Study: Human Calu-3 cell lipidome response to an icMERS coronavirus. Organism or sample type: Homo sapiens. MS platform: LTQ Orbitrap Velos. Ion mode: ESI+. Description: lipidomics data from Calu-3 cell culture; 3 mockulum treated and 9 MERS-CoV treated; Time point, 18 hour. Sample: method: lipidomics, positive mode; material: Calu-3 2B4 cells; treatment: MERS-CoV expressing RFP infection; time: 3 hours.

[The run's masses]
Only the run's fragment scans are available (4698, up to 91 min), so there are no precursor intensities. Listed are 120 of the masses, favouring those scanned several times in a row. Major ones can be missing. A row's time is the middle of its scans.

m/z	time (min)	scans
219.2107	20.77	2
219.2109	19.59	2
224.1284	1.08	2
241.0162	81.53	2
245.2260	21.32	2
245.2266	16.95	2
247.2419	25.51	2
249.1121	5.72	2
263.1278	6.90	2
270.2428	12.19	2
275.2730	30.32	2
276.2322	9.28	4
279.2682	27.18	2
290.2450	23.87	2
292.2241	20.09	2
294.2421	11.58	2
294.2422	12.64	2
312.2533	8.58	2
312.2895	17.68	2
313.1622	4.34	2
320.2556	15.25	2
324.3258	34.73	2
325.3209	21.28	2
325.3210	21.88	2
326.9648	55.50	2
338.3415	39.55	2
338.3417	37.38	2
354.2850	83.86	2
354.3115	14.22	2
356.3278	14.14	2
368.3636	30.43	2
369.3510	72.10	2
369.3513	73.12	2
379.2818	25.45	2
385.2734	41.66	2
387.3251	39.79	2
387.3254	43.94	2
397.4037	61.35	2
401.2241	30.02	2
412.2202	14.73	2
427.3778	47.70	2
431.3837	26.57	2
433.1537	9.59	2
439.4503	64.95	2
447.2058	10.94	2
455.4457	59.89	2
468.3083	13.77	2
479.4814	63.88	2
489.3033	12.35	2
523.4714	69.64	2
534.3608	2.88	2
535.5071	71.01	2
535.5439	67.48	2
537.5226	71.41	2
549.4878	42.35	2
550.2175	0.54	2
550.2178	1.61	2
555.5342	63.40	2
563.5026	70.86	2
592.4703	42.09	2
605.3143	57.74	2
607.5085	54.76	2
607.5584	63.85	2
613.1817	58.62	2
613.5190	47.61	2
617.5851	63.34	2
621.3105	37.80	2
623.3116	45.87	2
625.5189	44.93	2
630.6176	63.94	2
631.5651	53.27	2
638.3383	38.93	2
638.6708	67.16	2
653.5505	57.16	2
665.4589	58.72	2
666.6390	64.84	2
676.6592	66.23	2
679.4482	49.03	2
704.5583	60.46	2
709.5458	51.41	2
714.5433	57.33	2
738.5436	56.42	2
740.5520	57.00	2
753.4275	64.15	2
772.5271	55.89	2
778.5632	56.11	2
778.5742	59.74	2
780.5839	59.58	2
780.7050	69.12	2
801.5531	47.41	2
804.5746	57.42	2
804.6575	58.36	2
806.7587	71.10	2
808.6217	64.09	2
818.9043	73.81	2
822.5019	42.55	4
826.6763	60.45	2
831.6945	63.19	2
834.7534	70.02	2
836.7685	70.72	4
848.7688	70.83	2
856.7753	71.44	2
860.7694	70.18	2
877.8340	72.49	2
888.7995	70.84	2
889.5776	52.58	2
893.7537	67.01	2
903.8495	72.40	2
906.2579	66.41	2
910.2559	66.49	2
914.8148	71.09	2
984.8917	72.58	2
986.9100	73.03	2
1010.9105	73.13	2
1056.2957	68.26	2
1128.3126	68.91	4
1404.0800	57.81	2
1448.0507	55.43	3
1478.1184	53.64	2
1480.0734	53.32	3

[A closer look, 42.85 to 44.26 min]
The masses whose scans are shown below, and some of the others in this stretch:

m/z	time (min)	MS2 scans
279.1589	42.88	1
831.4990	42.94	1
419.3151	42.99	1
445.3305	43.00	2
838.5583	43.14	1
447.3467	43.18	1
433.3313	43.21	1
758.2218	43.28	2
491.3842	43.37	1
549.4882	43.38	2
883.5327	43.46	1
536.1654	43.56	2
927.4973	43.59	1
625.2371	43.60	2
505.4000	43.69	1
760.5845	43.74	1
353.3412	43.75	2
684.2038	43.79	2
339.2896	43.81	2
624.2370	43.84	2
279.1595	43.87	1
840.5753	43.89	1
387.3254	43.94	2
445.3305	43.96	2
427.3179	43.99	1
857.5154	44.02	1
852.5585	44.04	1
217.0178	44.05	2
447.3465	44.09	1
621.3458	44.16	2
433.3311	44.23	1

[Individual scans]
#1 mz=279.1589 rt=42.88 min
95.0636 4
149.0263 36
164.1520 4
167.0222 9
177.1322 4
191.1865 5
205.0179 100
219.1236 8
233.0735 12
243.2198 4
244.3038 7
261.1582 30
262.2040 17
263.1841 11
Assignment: The ion is C16H23O4+. This scan alone may not settle the call. Some main peaks are unassigned, so the spectrum may be mixed.

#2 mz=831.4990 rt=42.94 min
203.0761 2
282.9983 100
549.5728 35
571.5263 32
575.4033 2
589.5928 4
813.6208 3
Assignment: Likely the lipid PI 32:1 (C41H77O13P, [M+Na]+). This scan alone may not settle the call. Estimated probability 0.89.

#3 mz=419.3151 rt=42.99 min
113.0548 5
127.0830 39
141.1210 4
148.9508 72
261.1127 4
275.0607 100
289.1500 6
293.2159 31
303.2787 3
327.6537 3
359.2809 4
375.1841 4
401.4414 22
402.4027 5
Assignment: The ion is C26H43O4+. This scan alone may not settle the call. Some main peaks are unassigned, so the spectrum may be mixed.

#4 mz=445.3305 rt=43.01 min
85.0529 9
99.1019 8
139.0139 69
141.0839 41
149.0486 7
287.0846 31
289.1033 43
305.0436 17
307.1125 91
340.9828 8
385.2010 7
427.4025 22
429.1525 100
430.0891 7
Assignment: Ion formula probably C28H45O4+. This scan alone may not settle the call. Some main peaks are unassigned, so the spectrum may be mixed.

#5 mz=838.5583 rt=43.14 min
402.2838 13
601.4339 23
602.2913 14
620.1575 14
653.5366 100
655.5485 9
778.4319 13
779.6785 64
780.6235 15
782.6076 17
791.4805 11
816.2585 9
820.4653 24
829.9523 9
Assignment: Ion formula probably C46H81NO10P+. This scan alone may not settle the call. Some main peaks are unassigned, so the spectrum may be mixed.

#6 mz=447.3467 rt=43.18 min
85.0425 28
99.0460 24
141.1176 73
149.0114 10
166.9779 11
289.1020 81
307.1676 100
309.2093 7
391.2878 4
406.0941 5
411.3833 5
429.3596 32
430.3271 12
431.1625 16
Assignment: The ion is C28H47O4+. This scan alone may not settle the call. Some main peaks are unassigned, so the spectrum may be mixed.

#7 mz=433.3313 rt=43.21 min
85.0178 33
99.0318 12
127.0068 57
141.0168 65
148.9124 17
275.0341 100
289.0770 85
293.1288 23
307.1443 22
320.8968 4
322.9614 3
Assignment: Ion formula probably C27H45O4+. The call may need more than this one scan. Some main peaks are unassigned, so the spectrum may be mixed.

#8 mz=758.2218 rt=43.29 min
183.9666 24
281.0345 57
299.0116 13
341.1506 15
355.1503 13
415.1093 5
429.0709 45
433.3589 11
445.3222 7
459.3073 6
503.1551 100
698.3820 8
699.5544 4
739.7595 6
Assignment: Reads as siloxane background ion. This scan alone may not settle the call. Estimated probability 0.93.

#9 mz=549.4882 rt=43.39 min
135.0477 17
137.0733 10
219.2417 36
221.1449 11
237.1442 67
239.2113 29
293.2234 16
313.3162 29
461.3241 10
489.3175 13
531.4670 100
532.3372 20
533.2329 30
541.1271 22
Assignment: Ion formula probably C35H65O4+. This scan alone may not settle the call.

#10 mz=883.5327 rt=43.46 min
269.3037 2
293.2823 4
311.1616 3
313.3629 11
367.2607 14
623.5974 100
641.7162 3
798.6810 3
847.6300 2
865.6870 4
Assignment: The ion is C47H80O13P+. This scan alone may not settle the call. Some main peaks are unassigned, so the spectrum may be mixed.

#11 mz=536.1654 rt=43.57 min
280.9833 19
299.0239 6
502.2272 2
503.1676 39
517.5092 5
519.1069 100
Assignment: Reads as siloxane background ion. This scan alone may not settle the call. Estimated probability 0.93.

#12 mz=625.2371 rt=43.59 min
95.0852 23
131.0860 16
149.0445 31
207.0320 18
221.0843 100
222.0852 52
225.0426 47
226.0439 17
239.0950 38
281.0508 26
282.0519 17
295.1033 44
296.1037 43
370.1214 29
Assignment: By mass alone: 149.0445 C5H9O5+, 131.0860 C10H11+, 95.0852 C7H11+.

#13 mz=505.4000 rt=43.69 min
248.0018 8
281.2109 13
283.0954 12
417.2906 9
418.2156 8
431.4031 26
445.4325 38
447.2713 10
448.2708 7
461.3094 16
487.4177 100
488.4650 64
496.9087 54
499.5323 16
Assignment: The ion is C30H53N2O4+. This scan alone may not settle the call. Some main peaks are unassigned, so the spectrum may be mixed.

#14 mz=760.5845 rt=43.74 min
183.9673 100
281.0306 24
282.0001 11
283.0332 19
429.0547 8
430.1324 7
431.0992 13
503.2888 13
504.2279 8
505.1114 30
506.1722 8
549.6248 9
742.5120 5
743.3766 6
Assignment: The ion is C42H83NO8P+. This scan alone may not settle the call. Some main peaks are unassigned, so the spectrum may be mixed.

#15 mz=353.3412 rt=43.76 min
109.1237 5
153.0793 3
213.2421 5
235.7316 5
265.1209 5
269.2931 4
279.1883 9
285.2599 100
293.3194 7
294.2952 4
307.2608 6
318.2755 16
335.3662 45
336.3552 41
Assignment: The ion is C23H45O2+. This scan alone may not settle the call. Some main peaks are unassigned, so the spectrum may be mixed.

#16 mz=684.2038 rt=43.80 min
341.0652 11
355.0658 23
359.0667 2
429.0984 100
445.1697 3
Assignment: Reads as siloxane background ion. This scan alone may not settle the call. Estimated probability 0.93.

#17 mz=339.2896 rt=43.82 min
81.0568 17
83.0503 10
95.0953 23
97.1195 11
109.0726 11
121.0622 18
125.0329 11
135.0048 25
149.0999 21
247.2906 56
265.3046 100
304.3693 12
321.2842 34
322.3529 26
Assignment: Ion formula probably C21H39O3+. This scan alone may not settle the call. Some main peaks are unassigned, so the spectrum may be mixed.

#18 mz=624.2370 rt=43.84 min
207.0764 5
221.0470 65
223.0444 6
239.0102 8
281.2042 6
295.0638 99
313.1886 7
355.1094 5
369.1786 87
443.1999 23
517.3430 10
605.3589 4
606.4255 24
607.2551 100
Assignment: Reads as siloxane background ion. This scan alone may not settle the call. Estimated probability 0.93.

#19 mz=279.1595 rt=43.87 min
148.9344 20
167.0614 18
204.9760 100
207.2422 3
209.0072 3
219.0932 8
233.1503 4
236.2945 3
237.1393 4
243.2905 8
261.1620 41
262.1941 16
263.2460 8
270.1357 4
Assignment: Ion formula probably C16H23O4+. This scan alone may not settle the call. Some main peaks are unassigned, so the spectrum may be mixed.

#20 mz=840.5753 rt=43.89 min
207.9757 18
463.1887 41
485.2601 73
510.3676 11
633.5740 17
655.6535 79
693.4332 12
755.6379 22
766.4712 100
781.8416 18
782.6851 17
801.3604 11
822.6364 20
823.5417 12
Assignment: Ion formula probably C46H83NO10P+. This scan alone may not settle the call.

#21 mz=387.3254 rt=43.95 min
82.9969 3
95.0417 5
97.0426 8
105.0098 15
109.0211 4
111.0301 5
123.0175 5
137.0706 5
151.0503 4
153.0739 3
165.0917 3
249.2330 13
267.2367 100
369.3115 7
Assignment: The ion is C26H43O2+. This scan alone may not settle the call. Some main peaks are unassigned, so the spectrum may be mixed.

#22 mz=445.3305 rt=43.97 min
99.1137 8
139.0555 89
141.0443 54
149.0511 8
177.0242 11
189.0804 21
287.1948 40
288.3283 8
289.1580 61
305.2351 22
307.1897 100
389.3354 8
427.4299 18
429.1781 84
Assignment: Ion formula probably C28H45O4+. This scan alone may not settle the call. Some main peaks are unassigned, so the spectrum may be mixed.

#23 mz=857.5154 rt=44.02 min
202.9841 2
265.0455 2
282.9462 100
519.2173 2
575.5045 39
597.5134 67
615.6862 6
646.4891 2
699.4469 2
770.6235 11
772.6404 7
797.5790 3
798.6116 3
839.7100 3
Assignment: Likely formula C43H79O13P ([M+Na]+, ion C43H79NaO13P+). Estimated probability 0.92. Likely class: Glycerophospholipids. This scan alone may not settle the call.
Peaks: 282.9462 = C4H5NaO11P+; 575.5045 = C37H67O4+

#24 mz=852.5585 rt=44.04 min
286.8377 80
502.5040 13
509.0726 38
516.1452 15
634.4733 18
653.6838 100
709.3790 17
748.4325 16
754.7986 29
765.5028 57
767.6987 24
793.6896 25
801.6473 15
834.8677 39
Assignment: Elutes with scan 23, and the two masses fit one molecule, C43H79O13P, as [M+Na]+ there and [M+NH4]+ here. The ion is then C43H83NO13P+.

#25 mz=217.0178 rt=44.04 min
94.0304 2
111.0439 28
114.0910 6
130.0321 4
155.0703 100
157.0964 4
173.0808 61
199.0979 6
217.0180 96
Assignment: By mass alone: 111.0439 C6H7O2+.

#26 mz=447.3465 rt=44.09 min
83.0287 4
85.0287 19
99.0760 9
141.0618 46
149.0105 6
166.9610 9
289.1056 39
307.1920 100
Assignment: Ion formula probably C28H47O4+.

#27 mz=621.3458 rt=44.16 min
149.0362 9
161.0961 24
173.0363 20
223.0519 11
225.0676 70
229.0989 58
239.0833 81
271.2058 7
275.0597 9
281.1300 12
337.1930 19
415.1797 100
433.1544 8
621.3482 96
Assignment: Candidate ion formulas, none certain: C34H55O6P2+, score 0.55. If right, neutral C34H54O6P2, [M+H]+. Assuming C34H55O6P2+: peaks explained: 415.1797 C20H33O5P2+, 337.1930 C19H30O3P+, 281.1300 C15H22O3P+, 275.0597 C11H17O4P2+, 271.2058 C19H27O+, 239.0833 C12H16O3P+, 229.0989 C11H18O3P+, 225.0676 C11H14O3P+, 223.0519 C11H12O3P+, 173.0363 C7H10O3P+, 161.0961 C11H13O+, 149.0362 C5H10O3P+.

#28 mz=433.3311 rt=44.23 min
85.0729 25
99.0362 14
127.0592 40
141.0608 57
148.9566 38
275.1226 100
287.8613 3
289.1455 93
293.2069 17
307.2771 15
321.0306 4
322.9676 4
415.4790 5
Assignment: Ion formula probably C27H45O4+. This scan alone may not settle the call. Some main peaks are unassigned, so the spectrum may be mixed.

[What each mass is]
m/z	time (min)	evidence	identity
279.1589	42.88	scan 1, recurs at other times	probably C16H23O4+ (the spectrum may be mixed) (perhaps background, or a peak's tail)
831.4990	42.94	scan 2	likely PI 32:1, C41H77O13P [M+Na]+
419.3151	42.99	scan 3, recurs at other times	probably C26H43O4+ (the spectrum may be mixed) (perhaps background, or a peak's tail)
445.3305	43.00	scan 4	tentatively C28H45O4+ (the spectrum may be mixed)
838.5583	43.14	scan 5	tentatively C46H81NO10P+ (the spectrum may be mixed)
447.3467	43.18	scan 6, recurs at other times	probably C28H47O4+ (the spectrum may be mixed) (perhaps background, or a peak's tail)
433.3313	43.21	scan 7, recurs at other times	tentatively C27H45O4+ (the spectrum may be mixed) (perhaps background, or a peak's tail)
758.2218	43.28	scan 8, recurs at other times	probably a siloxane background ion (perhaps background, or a peak's tail)
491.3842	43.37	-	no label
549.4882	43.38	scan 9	tentatively C35H65O4+
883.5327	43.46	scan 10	probably C47H80O13P+ (the spectrum may be mixed)
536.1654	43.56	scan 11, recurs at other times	probably a siloxane background ion (perhaps background, or a peak's tail)
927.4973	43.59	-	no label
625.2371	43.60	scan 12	no label
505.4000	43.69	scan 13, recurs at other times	probably C30H53N2O4+ (the spectrum may be mixed) (perhaps background, or a peak's tail)
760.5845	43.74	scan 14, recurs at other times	probably C42H83NO8P+ (the spectrum may be mixed) (perhaps background, or a peak's tail)
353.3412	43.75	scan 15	probably C23H45O2+ (the spectrum may be mixed)
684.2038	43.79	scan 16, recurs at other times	probably a siloxane background ion (perhaps background, or a peak's tail)
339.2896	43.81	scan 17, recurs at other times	tentatively C21H39O3+ (the spectrum may be mixed) (perhaps background, or a peak's tail)
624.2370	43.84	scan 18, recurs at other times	probably a siloxane background ion (perhaps background, or a peak's tail)
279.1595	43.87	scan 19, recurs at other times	tentatively C16H23O4+ (the spectrum may be mixed) (perhaps background, or a peak's tail)
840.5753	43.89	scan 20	tentatively C46H83NO10P+
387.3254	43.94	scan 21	probably C26H43O2+ (the spectrum may be mixed)
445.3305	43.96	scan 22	tentatively C28H45O4+ (the spectrum may be mixed)
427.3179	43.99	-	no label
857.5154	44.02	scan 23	probably C43H79O13P [M+Na]+
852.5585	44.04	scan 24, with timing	probably [M+NH4]+ of the molecule that gives 857.5154 (C43H79O13P)
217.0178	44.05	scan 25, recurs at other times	no label (perhaps background, or a peak's tail)
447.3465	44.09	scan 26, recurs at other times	tentatively C28H47O4+ (perhaps background, or a peak's tail)
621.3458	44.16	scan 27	no label
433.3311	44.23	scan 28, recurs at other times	tentatively C27H45O4+ (the spectrum may be mixed) (perhaps background, or a peak's tail)

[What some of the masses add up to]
- At 44.02 min, 2 masses probably come from one molecule, C43H79O13P: 857.5154 [M+Na]+ and 852.5585 [M+NH4]+.